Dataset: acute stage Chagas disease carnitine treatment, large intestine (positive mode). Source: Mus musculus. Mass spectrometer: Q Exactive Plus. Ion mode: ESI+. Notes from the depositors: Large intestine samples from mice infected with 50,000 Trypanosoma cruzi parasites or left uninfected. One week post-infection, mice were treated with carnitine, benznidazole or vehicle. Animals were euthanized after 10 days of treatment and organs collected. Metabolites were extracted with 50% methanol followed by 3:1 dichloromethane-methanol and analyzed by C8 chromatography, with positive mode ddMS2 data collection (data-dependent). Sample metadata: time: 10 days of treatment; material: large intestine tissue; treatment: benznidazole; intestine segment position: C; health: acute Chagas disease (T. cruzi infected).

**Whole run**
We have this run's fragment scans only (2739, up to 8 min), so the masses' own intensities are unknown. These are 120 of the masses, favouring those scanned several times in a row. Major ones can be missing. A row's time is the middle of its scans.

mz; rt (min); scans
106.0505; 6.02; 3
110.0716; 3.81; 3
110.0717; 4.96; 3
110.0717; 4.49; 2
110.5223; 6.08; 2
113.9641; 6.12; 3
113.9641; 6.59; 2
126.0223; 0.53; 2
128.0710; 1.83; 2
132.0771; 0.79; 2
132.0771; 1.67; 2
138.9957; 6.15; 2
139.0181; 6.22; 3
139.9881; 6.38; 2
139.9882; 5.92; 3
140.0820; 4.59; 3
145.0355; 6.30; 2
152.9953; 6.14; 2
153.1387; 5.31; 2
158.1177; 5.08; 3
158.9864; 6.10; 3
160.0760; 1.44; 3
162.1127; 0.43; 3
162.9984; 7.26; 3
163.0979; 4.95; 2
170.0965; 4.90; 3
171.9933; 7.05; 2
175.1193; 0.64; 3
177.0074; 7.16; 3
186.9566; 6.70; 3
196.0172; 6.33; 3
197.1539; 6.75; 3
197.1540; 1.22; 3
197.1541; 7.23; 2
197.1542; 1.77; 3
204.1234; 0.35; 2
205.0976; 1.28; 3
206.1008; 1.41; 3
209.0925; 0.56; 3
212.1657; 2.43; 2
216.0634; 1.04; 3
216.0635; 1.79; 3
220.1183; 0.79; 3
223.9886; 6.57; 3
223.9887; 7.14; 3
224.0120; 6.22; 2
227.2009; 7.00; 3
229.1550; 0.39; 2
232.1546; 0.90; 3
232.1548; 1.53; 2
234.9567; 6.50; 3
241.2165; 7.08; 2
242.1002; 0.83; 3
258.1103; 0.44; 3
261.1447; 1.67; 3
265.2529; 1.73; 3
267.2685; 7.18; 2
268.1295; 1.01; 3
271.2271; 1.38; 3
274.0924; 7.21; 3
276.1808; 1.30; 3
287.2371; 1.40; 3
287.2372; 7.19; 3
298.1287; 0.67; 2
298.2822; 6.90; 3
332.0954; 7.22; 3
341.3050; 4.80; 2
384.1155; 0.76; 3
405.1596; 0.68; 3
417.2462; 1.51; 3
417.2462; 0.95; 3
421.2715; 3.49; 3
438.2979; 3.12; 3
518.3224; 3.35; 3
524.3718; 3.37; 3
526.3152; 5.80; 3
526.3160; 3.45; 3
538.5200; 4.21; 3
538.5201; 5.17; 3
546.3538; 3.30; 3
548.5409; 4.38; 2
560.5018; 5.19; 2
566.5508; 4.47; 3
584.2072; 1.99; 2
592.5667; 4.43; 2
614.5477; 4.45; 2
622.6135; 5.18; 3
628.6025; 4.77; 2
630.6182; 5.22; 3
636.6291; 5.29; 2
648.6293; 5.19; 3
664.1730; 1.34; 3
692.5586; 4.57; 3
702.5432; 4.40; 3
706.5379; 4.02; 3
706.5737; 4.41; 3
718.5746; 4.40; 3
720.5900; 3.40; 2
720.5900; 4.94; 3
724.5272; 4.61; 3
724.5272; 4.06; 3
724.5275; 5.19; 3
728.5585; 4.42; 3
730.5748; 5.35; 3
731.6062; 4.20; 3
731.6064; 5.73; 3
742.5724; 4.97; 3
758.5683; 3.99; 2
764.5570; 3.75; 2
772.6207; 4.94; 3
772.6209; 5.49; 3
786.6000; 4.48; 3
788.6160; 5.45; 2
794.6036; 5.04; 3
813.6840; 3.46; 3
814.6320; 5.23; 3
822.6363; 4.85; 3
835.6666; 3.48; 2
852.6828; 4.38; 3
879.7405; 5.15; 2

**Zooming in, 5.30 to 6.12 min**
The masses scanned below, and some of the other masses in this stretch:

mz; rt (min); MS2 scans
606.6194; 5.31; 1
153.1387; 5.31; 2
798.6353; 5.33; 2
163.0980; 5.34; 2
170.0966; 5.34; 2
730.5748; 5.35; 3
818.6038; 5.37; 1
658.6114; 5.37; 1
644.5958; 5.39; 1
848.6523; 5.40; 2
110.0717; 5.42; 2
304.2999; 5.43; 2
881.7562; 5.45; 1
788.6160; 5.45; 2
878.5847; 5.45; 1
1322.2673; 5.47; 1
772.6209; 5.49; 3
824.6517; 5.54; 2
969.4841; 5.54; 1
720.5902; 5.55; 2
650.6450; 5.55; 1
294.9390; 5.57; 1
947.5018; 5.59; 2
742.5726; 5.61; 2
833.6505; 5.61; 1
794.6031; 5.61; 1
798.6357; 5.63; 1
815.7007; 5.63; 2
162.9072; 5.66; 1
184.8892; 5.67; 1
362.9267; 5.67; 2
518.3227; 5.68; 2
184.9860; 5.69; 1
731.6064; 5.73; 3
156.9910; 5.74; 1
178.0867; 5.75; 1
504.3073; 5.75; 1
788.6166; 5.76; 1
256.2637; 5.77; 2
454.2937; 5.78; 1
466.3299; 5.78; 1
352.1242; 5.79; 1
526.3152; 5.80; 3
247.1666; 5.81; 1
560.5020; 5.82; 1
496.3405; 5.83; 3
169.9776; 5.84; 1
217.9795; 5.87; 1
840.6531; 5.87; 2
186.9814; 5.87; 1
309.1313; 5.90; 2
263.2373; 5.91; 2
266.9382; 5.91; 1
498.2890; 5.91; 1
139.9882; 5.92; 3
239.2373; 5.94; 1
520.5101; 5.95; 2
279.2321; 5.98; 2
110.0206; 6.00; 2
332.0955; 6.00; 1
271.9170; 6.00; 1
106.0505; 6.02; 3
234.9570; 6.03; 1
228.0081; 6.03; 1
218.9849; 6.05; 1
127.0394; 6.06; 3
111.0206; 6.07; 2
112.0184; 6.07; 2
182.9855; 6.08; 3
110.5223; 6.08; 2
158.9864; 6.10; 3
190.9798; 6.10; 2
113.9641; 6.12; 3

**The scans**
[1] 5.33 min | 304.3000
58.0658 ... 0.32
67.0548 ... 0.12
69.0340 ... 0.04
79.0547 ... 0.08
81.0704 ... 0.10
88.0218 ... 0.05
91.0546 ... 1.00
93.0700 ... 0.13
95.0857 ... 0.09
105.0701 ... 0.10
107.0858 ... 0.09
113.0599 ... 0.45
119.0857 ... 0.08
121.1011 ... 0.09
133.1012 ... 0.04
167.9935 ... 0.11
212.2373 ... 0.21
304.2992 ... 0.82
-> Likely Benzododecinium, CCCCCCCCCCCC[N+](C)(C)Cc1ccccc1 or a close isomer (C21H38N, [M]+). A better scan would help confirm this. Confidence 0.77.
Assigned peaks:
  58.0658 C3H8N+
  67.0548 C5H7+
  79.0547 C6H7+
  81.0704 C6H9+
  91.0546 C7H7+
  93.0700 C7H9+
  95.0857 C7H11+
  105.0701 C8H9+ (loss of C13H29N)
  107.0858 C8H11+ (loss of C13H27N)
  119.0857 C9H11+ (loss of C12H27N)
  121.1011 C9H13+ (loss of C12H25N)
  212.2373 C14H30N+ (loss of C7H8)
  304.2992 C21H38N+ precursor

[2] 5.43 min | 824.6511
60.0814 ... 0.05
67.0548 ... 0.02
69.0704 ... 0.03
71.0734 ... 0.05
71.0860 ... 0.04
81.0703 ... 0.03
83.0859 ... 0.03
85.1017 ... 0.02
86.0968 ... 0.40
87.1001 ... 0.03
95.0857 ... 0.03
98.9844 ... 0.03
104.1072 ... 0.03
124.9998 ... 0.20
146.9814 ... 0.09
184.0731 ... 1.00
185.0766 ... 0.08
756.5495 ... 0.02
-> Ion C48H91NO7P+, likely [M+H]+ of C48H90NO7P; structure open. Confidence 0.95. Likely class: Glycerophospholipids.
Assigned peaks:
  60.0814 C3H10N+
  71.0860 C5H11+
  86.0968 C5H12N+
  124.9998 C2H6O4P+
  184.0731 C5H15NO4P+

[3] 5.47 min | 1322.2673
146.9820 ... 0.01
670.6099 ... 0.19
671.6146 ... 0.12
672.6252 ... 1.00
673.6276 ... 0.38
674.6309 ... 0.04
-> Tentative composition C84H166N2NaO6+. Much of the strong signal is not assigned to this ion.

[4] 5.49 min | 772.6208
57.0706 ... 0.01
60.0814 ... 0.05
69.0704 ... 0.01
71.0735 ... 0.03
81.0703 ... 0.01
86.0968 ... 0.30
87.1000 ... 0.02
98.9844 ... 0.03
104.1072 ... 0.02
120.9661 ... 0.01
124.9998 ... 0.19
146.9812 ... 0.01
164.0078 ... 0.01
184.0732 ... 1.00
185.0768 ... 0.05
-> Level 3: PC O-36:2 | C44H86NO7P | [M+H]+.
Assigned peaks:
  60.0814 C3H10N+
  86.0968 C5H12N+
  124.9998 C2H6O4P+
  184.0732 C5H15NO4P+

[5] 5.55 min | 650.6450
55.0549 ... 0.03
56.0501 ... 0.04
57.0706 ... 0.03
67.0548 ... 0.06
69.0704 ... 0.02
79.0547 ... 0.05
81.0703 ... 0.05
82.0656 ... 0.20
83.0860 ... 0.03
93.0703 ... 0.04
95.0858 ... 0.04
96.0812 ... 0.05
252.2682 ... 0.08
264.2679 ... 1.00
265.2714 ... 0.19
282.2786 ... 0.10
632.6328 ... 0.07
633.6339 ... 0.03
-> Level 3: Cer 18:1;O2/24:0 | C42H83NO3 | [M+H]+.
Assigned peaks:
  56.0501 C3H6N+
  67.0548 C5H7+
  79.0547 C6H7+
  81.0703 C6H9+
  82.0656 C5H8N+
  93.0703 C7H9+
  96.0812 C6H10N+
  252.2682 C17H34N+
  264.2679 C18H34N+
  282.2786 C18H36NO+
  632.6328 C42H82NO2+ (loss of H2O)

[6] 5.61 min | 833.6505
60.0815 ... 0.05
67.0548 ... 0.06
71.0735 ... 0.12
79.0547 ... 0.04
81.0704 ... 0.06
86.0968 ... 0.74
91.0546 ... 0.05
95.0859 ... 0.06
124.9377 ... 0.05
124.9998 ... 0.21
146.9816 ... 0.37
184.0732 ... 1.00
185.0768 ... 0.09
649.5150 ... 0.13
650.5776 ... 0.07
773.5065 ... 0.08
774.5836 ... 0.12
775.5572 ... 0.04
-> Composition C47H91N2NaO6P+; not identified further. Confidence 0.95.
Assigned peaks:
  60.0815 C3H10N+
  67.0548 C5H7+
  79.0547 C6H7+
  81.0704 C6H9+
  86.0968 C5H12N+
  91.0546 C7H7+
  95.0859 C7H11+
  146.9816 C2H5NaO4P+

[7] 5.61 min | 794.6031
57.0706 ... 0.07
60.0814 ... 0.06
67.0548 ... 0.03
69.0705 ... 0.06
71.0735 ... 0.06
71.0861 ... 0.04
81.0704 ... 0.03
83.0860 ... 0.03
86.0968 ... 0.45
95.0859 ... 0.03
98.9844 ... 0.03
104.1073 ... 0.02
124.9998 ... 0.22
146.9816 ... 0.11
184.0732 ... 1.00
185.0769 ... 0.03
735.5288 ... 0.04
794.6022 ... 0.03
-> Composition C44H86NNaO7P+; not identified further. Confidence 0.96. Likely class: Glycerophospholipids. Another ion of the same compound would help confirm this.
Assigned peaks:
  57.0706 C4H9+
  60.0814 C3H10N+
  69.0705 C5H9+
  86.0968 C5H12N+
  146.9816 C2H5NaO4P+
  735.5288 C41H77NaO7P+ (loss of C3H9N)
  794.6022 C44H86NNaO7P+ precursor

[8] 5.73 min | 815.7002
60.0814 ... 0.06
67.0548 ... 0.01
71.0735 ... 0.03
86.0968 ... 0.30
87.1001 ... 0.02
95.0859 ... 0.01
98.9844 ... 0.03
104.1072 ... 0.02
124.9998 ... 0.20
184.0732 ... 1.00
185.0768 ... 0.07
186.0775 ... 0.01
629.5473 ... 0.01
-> [M+H]+ of SM 42:1;O2, C47H95N2O6P (rule-based lipid annotation).
Assigned peaks:
  60.0814 C3H10N+
  86.0968 C5H12N+
  124.9998 C2H6O4P+
  184.0732 C5H15NO4P+

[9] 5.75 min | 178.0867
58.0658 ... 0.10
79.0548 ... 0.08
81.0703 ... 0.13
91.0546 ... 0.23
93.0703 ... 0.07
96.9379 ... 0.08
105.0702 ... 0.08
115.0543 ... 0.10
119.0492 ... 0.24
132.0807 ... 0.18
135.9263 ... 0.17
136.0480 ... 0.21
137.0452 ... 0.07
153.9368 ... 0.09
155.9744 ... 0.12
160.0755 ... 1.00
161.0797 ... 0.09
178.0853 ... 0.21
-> Composition C10H12NO2+; not identified further. Confidence 0.99.
Assigned peaks:
  58.0658 C3H8N+ (loss of C7H4O2)
  79.0548 C6H7+ (loss of C4H5NO2)
  81.0703 C6H9+ (loss of C4H3NO2)
  91.0546 C7H7+ (loss of C3H5NO2)
  93.0703 C7H9+ (loss of C3H3NO2)
  105.0702 C8H9+ (loss of C2H3NO2)
  115.0543 C9H7+ (loss of CH5NO2)
  119.0492 C8H7O+ (loss of C2H5NO)
  132.0807 C9H10N+ (loss of CH2O2)
  160.0755 C10H10NO+ (loss of H2O)
  178.0853 C10H12NO2+ precursor

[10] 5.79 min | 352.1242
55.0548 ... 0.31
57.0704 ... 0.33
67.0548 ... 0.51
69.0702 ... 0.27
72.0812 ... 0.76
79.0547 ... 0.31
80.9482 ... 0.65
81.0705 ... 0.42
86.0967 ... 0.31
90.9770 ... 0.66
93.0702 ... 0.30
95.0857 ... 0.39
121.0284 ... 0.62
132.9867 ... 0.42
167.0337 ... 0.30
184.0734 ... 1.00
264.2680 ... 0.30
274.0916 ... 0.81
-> Precursor ion composition C13H22NO10+; no structure assigned.
Assigned peaks:
  55.0548 C4H7+
  57.0704 C4H9+
  67.0548 C5H7+
  69.0702 C5H9+
  72.0812 C4H10N+
  79.0547 C6H7+
  81.0705 C6H9+
  86.0967 C5H12N+
  93.0702 C7H9+
  95.0857 C7H11+
  121.0284 C7H5O2+
  167.0337 C8H7O4+
  274.0916 C11H16NO7+ (loss of C2H6O3)

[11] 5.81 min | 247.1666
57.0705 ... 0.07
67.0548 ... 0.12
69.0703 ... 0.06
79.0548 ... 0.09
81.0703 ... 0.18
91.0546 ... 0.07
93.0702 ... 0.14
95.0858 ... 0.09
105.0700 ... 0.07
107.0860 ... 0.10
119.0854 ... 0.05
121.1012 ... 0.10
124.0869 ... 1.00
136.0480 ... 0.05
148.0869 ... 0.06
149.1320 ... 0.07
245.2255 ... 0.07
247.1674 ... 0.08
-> Composition C12H19N6+; not identified further. Confidence 0.90.
Assigned peaks:
  57.0705 C4H9+ (loss of C8H10N6)
  67.0548 C5H7+ (loss of C7H12N6)
  69.0703 C5H9+ (loss of C7H10N6)
  79.0548 C6H7+ (loss of C6H12N6)
  81.0703 C6H9+ (loss of C6H10N6)
  91.0546 C7H7+ (loss of C5H12N6)
  93.0702 C7H9+ (loss of C5H10N6)
  95.0858 C7H11+ (loss of C5H8N6)
  105.0700 C8H9+ (loss of C4H10N6)
  107.0860 C8H11+ (loss of C4H8N6)
  124.0869 C6H10N3+ (loss of C6H9N3)
  148.0869 C8H10N3+ (loss of C4H9N3)
  247.1674 C12H19N6+ precursor

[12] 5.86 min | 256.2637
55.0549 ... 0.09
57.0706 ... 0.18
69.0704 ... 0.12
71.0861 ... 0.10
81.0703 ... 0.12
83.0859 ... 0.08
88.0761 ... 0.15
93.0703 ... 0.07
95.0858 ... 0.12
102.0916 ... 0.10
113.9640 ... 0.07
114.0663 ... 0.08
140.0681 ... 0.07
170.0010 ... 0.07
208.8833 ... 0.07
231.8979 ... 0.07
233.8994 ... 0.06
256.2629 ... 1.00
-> Composition C16H34NO+; not identified further. Confidence 0.99.
Ranked candidates for C16H33NO [M+H]+:
  0.28 Palmitamide, CCCCCCCCCCCCCCCC(N)=O
  0.72 none of these
Assigned peaks:
  55.0549 C4H7+
  57.0706 C4H9+ (loss of C12H25NO)
  69.0704 C5H9+ (loss of C11H25NO)
  71.0861 C5H11+ (loss of C11H23NO)
  81.0703 C6H9+
  83.0859 C6H11+ (loss of C10H23NO)
  88.0761 C4H10NO+ (loss of C12H24)
  93.0703 C7H9+
  95.0858 C7H11+
  102.0916 C5H12NO+ (loss of C11H22)
  256.2629 C16H34NO+ precursor

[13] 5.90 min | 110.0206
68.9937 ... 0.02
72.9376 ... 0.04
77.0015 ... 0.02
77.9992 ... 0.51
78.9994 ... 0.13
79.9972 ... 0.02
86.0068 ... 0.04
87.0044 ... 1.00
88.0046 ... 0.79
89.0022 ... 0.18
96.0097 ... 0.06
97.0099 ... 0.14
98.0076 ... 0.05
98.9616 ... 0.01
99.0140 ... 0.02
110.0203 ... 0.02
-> Reads as inorganic or metal-containing ion. A better scan would help confirm this. Confidence 0.89.

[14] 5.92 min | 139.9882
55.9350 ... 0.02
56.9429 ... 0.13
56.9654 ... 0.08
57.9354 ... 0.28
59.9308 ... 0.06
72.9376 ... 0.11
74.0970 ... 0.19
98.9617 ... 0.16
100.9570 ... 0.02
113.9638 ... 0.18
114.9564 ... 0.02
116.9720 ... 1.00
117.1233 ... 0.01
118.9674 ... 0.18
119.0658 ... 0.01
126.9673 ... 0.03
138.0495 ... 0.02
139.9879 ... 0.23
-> Reads as inorganic or metal-containing ion. Confidence 0.80.

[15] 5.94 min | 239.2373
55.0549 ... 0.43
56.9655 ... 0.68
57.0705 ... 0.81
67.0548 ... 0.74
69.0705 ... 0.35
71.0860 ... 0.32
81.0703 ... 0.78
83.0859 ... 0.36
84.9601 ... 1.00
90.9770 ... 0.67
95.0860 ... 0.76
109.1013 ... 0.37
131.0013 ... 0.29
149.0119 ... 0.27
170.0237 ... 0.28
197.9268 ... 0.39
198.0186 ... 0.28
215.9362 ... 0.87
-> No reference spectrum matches. No formula scored well. By mass alone: 109.1013 C8H13+, 95.0860 C7H11+, 83.0859 C6H11+, 81.0703 C6H9+, 71.0860 C5H11+, 69.0705 C5H9+, 67.0548 C5H7+, 57.0705 C4H9+, 55.0549 C4H7+.

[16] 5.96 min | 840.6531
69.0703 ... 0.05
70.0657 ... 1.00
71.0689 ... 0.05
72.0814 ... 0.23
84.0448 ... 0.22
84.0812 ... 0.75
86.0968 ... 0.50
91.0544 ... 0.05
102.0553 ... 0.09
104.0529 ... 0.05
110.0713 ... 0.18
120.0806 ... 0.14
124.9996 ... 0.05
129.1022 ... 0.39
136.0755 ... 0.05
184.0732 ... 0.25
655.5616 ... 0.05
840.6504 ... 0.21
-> A weak lead: HexCer 40:0;O4, C46H91NO10, [M+Na]+. Another ion of the same compound would help confirm this. Confidence 0.53.
Assigned peaks:
  69.0703 C5H9+
  70.0657 C4H8N+
  72.0814 C4H10N+
  84.0448 C4H6NO+
  84.0812 C5H10N+
  86.0968 C5H12N+
  91.0544 C7H7+
  102.0553 C4H8NO2+
  120.0806 C8H10N+
  136.0755 C8H10NO+
  840.6504 C46H91NNaO10+ precursor

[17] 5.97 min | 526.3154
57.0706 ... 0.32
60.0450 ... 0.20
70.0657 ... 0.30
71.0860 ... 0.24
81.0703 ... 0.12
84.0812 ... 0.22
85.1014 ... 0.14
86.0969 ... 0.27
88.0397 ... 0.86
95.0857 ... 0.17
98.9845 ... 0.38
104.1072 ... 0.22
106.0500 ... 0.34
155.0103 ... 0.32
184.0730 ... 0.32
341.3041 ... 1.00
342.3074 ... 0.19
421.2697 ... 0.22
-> Composition C24H49NO9P+; not identified further. Confidence 1.00. Likely class: Glycerophospholipids.
Assigned peaks:
  57.0706 C4H9+
  60.0450 C2H6NO+
  70.0657 C4H8N+
  71.0860 C5H11+
  81.0703 C6H9+
  84.0812 C5H10N+
  85.1014 C6H13+
  86.0969 C5H12N+
  88.0397 C3H6NO2+
  95.0857 C7H11+
  98.9845 H4O4P+
  104.1072 C5H14NO+
  106.0500 C3H8NO3+
  155.0103 C3H8O5P+
  184.0730 C5H15NO4P+

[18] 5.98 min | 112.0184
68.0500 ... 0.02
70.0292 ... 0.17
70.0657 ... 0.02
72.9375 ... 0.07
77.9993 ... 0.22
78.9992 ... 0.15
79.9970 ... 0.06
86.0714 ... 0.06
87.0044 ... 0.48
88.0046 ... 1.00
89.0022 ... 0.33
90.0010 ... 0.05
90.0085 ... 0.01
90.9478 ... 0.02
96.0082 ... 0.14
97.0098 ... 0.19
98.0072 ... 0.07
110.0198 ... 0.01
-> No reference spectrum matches. No formula scored well.

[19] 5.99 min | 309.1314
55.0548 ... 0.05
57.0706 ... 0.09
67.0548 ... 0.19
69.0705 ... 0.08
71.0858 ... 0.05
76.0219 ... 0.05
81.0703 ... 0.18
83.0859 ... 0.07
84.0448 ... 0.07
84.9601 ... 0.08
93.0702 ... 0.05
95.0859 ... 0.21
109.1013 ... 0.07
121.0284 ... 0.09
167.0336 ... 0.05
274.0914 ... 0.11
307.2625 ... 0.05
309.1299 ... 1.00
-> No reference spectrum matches. No formula scored well. By mass alone: 109.1013 C8H13+, 95.0859 C7H11+, 93.0702 C7H9+, 84.0448 C4H6NO+, 83.0859 C6H11+, 81.0703 C6H9+, 71.0858 C5H11+, 69.0705 C5H9+, 67.0548 C5H7+, 57.0706 C4H9+, 55.0548 C4H7+.

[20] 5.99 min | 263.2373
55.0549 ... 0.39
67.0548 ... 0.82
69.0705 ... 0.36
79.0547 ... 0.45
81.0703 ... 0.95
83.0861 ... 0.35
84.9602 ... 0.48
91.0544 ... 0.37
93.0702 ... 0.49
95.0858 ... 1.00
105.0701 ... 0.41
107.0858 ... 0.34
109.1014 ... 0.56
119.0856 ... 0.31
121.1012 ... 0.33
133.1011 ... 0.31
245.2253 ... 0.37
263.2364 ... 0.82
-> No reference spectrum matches. No formula scored well. By mass alone: 133.1011 C10H13+, 121.1012 C9H13+, 119.0856 C9H11+, 109.1014 C8H13+, 107.0858 C8H11+, 105.0701 C8H9+, 95.0858 C7H11+, 93.0702 C7H9+, 91.0544 C7H7+, 83.0861 C6H11+, 81.0703 C6H9+, 79.0547 C6H7+, 69.0705 C5H9+, 67.0548 C5H7+, 55.0549 C4H7+.

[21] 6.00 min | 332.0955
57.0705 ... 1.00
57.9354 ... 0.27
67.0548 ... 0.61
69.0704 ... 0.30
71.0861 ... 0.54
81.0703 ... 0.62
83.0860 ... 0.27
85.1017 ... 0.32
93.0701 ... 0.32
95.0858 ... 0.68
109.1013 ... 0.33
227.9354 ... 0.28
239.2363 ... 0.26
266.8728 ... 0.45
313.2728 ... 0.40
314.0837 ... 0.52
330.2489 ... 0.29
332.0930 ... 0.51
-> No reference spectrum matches. Candidate ion formulas, none certain: C11H19NNaO9+ 0.72; C17H18NO4S+ 0.25. If right, neutral C11H19NO9, [M+Na]+. Assuming C11H19NNaO9+: fragment formulas: 109.1013 C8H13+, 95.0858 C7H11+, 93.0701 C7H9+, 85.1017 C6H13+, 83.0860 C6H11+, 81.0703 C6H9+, 71.0861 C5H11+, 69.0704 C5H9+, 67.0548 C5H7+, 57.0705 C4H9+.

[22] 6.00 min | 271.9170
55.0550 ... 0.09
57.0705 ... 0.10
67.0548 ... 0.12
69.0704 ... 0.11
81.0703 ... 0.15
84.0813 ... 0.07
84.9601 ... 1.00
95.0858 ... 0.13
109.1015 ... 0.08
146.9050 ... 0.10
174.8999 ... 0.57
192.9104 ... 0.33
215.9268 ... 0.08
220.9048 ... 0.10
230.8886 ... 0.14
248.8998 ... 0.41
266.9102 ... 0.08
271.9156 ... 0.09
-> Reads as inorganic or metal-containing ion. Confidence 0.80.

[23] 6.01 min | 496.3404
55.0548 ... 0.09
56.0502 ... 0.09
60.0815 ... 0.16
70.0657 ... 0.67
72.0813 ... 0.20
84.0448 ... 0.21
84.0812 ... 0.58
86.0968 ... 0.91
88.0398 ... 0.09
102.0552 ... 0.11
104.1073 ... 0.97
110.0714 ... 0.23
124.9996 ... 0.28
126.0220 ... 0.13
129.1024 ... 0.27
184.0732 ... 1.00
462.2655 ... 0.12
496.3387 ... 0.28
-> lysophosphatidylcholine; LPC 16:0; C24H50NO7P; [M+H]+. The spectrum gives chain length, not branching or attachment site.
Assigned peaks:
  55.0548 C4H7+
  56.0502 C3H6N+
  60.0815 C3H10N+
  70.0657 C4H8N+
  72.0813 C4H10N+
  84.0448 C4H6NO+
  84.0812 C5H10N+
  86.0968 C5H12N+
  88.0398 C3H6NO2+
  102.0552 C4H8NO2+
  104.1073 C5H14NO+
  124.9996 C2H6O4P+
  184.0732 C5H15NO4P+
  496.3387 C24H51NO7P+ precursor

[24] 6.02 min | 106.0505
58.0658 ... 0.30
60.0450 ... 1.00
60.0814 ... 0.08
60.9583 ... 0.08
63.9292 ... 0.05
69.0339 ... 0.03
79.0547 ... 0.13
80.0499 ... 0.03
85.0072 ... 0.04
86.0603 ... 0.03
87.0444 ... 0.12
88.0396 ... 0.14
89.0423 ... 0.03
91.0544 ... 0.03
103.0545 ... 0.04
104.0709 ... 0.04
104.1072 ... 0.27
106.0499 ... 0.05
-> Tentatively SERINE, NC(CO)C(=O)O (C3H7NO3, [M+H]+). Confidence 0.60.
Ranked candidates for C3H7NO3 [M+H]+:
  0.60 SERINE, NC(CO)C(=O)O
  0.40 none of these
Assigned peaks:
  60.0450 C2H6NO+ (loss of CH2O2)
  88.0396 C3H6NO2+ (loss of H2O)
  106.0499 C3H8NO3+ precursor

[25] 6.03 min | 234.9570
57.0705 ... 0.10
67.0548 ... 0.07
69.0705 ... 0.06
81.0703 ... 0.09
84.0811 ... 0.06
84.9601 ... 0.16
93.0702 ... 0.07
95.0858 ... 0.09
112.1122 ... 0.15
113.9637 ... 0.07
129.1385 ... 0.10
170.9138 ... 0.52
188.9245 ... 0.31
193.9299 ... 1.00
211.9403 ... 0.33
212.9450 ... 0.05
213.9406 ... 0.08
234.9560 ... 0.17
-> Reads as inorganic or metal-containing ion. Confidence 0.80.

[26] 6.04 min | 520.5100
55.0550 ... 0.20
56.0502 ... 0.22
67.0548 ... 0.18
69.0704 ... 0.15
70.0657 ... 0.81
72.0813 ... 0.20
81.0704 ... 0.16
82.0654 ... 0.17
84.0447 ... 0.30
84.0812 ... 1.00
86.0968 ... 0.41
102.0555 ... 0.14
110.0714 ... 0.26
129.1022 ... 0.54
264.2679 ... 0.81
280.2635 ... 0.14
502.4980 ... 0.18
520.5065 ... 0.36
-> ceramide; Cer 18:1;O2/16:0; C34H67NO3; [M+H-H2O]+.
Assigned peaks:
  55.0550 C4H7+
  56.0502 C3H6N+
  67.0548 C5H7+
  69.0704 C5H9+
  70.0657 C4H8N+
  72.0813 C4H10N+
  81.0704 C6H9+
  82.0654 C5H8N+
  84.0447 C4H6NO+
  84.0812 C5H10N+
  102.0555 C4H8NO2+
  264.2679 C18H34N+
  280.2635 C18H34NO+
  502.4980 C34H64NO+ (loss of H2O)
  520.5065 C34H66NO2+ precursor

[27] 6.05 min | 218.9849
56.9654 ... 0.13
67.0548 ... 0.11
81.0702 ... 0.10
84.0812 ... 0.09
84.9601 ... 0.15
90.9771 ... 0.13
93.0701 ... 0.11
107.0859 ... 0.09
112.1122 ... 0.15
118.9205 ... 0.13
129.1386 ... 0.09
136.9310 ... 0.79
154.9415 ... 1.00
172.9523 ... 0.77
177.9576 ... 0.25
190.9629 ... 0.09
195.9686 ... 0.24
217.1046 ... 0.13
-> Reads as inorganic or metal-containing ion. A better scan would help confirm this. Confidence 0.78.

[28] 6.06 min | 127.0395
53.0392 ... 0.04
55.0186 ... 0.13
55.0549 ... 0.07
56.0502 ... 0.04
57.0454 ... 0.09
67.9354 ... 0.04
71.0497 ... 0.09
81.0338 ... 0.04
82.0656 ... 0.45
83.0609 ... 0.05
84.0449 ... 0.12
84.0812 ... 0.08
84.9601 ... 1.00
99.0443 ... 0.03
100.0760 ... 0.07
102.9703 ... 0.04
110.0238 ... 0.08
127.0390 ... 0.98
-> Tentative composition C6H7O3+. Another ion of the same compound would help confirm this. Much of the strong signal is not assigned to this ion.

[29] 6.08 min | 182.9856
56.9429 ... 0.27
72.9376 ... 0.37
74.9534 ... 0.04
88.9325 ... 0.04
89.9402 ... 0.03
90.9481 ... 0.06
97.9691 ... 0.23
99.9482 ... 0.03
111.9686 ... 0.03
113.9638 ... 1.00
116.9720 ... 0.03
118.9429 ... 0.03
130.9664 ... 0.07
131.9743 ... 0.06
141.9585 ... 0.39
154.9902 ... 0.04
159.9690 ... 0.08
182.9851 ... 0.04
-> Reads as inorganic or metal-containing ion. Confidence 0.80.

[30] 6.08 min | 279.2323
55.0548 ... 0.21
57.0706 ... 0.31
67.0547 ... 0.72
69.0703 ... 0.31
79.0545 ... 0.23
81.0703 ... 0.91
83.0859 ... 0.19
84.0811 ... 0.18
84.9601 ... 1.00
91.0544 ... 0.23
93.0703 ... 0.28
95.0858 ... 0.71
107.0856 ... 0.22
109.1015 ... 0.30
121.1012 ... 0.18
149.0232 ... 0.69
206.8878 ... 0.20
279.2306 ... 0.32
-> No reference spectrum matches. No formula scored well. By mass alone: 121.1012 C9H13+, 109.1015 C8H13+, 107.0856 C8H11+, 95.0858 C7H11+, 93.0703 C7H9+, 91.0544 C7H7+, 83.0859 C6H11+, 81.0703 C6H9+, 79.0545 C6H7+, 69.0703 C5H9+, 67.0547 C5H7+, 57.0706 C4H9+, 55.0548 C4H7+.

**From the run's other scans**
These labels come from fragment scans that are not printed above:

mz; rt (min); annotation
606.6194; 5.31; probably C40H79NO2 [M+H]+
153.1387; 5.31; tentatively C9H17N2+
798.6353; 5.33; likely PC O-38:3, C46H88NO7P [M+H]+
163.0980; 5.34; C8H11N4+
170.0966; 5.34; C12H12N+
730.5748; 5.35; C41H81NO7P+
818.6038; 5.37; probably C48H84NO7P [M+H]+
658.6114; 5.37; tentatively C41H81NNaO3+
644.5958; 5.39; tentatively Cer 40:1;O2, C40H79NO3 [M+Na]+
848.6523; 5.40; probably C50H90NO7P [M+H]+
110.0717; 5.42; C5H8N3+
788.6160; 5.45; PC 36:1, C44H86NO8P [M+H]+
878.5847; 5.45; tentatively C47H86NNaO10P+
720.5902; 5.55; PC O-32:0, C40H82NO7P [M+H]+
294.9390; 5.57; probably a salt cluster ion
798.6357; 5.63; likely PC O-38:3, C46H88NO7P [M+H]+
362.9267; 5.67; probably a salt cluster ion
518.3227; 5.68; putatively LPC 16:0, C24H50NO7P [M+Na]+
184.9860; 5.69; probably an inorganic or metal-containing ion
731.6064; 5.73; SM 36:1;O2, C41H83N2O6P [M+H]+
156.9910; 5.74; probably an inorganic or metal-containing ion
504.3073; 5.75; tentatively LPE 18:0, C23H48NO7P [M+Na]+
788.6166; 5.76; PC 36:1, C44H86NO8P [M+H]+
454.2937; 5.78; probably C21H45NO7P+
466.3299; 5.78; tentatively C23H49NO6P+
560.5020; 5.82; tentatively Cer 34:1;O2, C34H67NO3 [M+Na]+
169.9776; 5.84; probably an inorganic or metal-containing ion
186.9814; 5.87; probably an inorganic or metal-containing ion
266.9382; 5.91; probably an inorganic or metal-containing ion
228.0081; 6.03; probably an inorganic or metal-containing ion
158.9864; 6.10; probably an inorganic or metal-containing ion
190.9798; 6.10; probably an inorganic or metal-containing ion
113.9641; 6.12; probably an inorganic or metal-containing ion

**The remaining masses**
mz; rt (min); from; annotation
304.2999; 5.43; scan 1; likely Benzododecinium or an isomer, C21H38N [M]+, usually a lab contaminant
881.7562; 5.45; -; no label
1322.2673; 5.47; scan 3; tentatively C84H166N2NaO6+ (the spectrum may be mixed)
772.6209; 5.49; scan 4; PC O-36:2, C44H86NO7P [M+H]+
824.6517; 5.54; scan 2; probably C48H90NO7P [M+H]+
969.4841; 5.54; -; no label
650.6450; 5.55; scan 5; Cer 18:1;O2/24:0, C42H83NO3 [M+H]+
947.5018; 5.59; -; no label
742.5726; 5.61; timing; probably [M+Na]+ of the molecule that gives 720.5902 (PC O-32:0)
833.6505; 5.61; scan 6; C47H91N2NaO6P+
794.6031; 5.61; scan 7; probably C44H86NNaO7P+
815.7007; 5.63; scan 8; SM 42:1;O2, C47H95N2O6P [M+H]+
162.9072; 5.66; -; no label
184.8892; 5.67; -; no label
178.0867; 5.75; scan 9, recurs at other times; C10H12NO2+ (perhaps background, or a peak's tail)
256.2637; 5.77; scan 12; C16H34NO+
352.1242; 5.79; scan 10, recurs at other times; C13H22NO10+ (perhaps background, or a peak's tail)
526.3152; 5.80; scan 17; C24H49NO9P+
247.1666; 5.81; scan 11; C12H19N6+
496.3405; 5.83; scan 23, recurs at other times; LPC 16:0, C24H50NO7P [M+H]+ (perhaps background, or a peak's tail)
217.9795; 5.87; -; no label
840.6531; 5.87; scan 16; tentatively HexCer 40:0;O4, C46H91NO10 [M+Na]+
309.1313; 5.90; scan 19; no label
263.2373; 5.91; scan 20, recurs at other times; no label (perhaps background, or a peak's tail)
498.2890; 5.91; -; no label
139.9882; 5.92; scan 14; probably an inorganic or metal-containing ion
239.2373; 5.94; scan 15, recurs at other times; no label (perhaps background, or a peak's tail)
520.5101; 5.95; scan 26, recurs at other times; Cer 18:1;O2/16:0, C34H67NO3 [M+H-H2O]+ (perhaps background, or a peak's tail)
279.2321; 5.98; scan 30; no label
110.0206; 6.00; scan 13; probably an inorganic or metal-containing ion
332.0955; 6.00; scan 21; no label
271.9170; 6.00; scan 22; probably an inorganic or metal-containing ion
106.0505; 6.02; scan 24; tentatively SERINE, C3H7NO3 [M+H]+
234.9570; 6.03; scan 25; probably an inorganic or metal-containing ion
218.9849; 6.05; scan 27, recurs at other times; probably an inorganic or metal-containing ion (perhaps background, or a peak's tail)
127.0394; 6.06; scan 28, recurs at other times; tentatively C6H7O3+ (the spectrum may be mixed) (perhaps background, or a peak's tail)
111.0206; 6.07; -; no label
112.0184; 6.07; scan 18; no label
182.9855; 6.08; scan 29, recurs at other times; probably an inorganic or metal-containing ion (perhaps background, or a peak's tail)
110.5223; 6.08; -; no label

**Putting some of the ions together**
- At 5.55 min, 2 masses probably come from one molecule, PC O-32:0 (C40H82NO7P): 720.5902 [M+H]+ and 742.5726 [M+Na]+.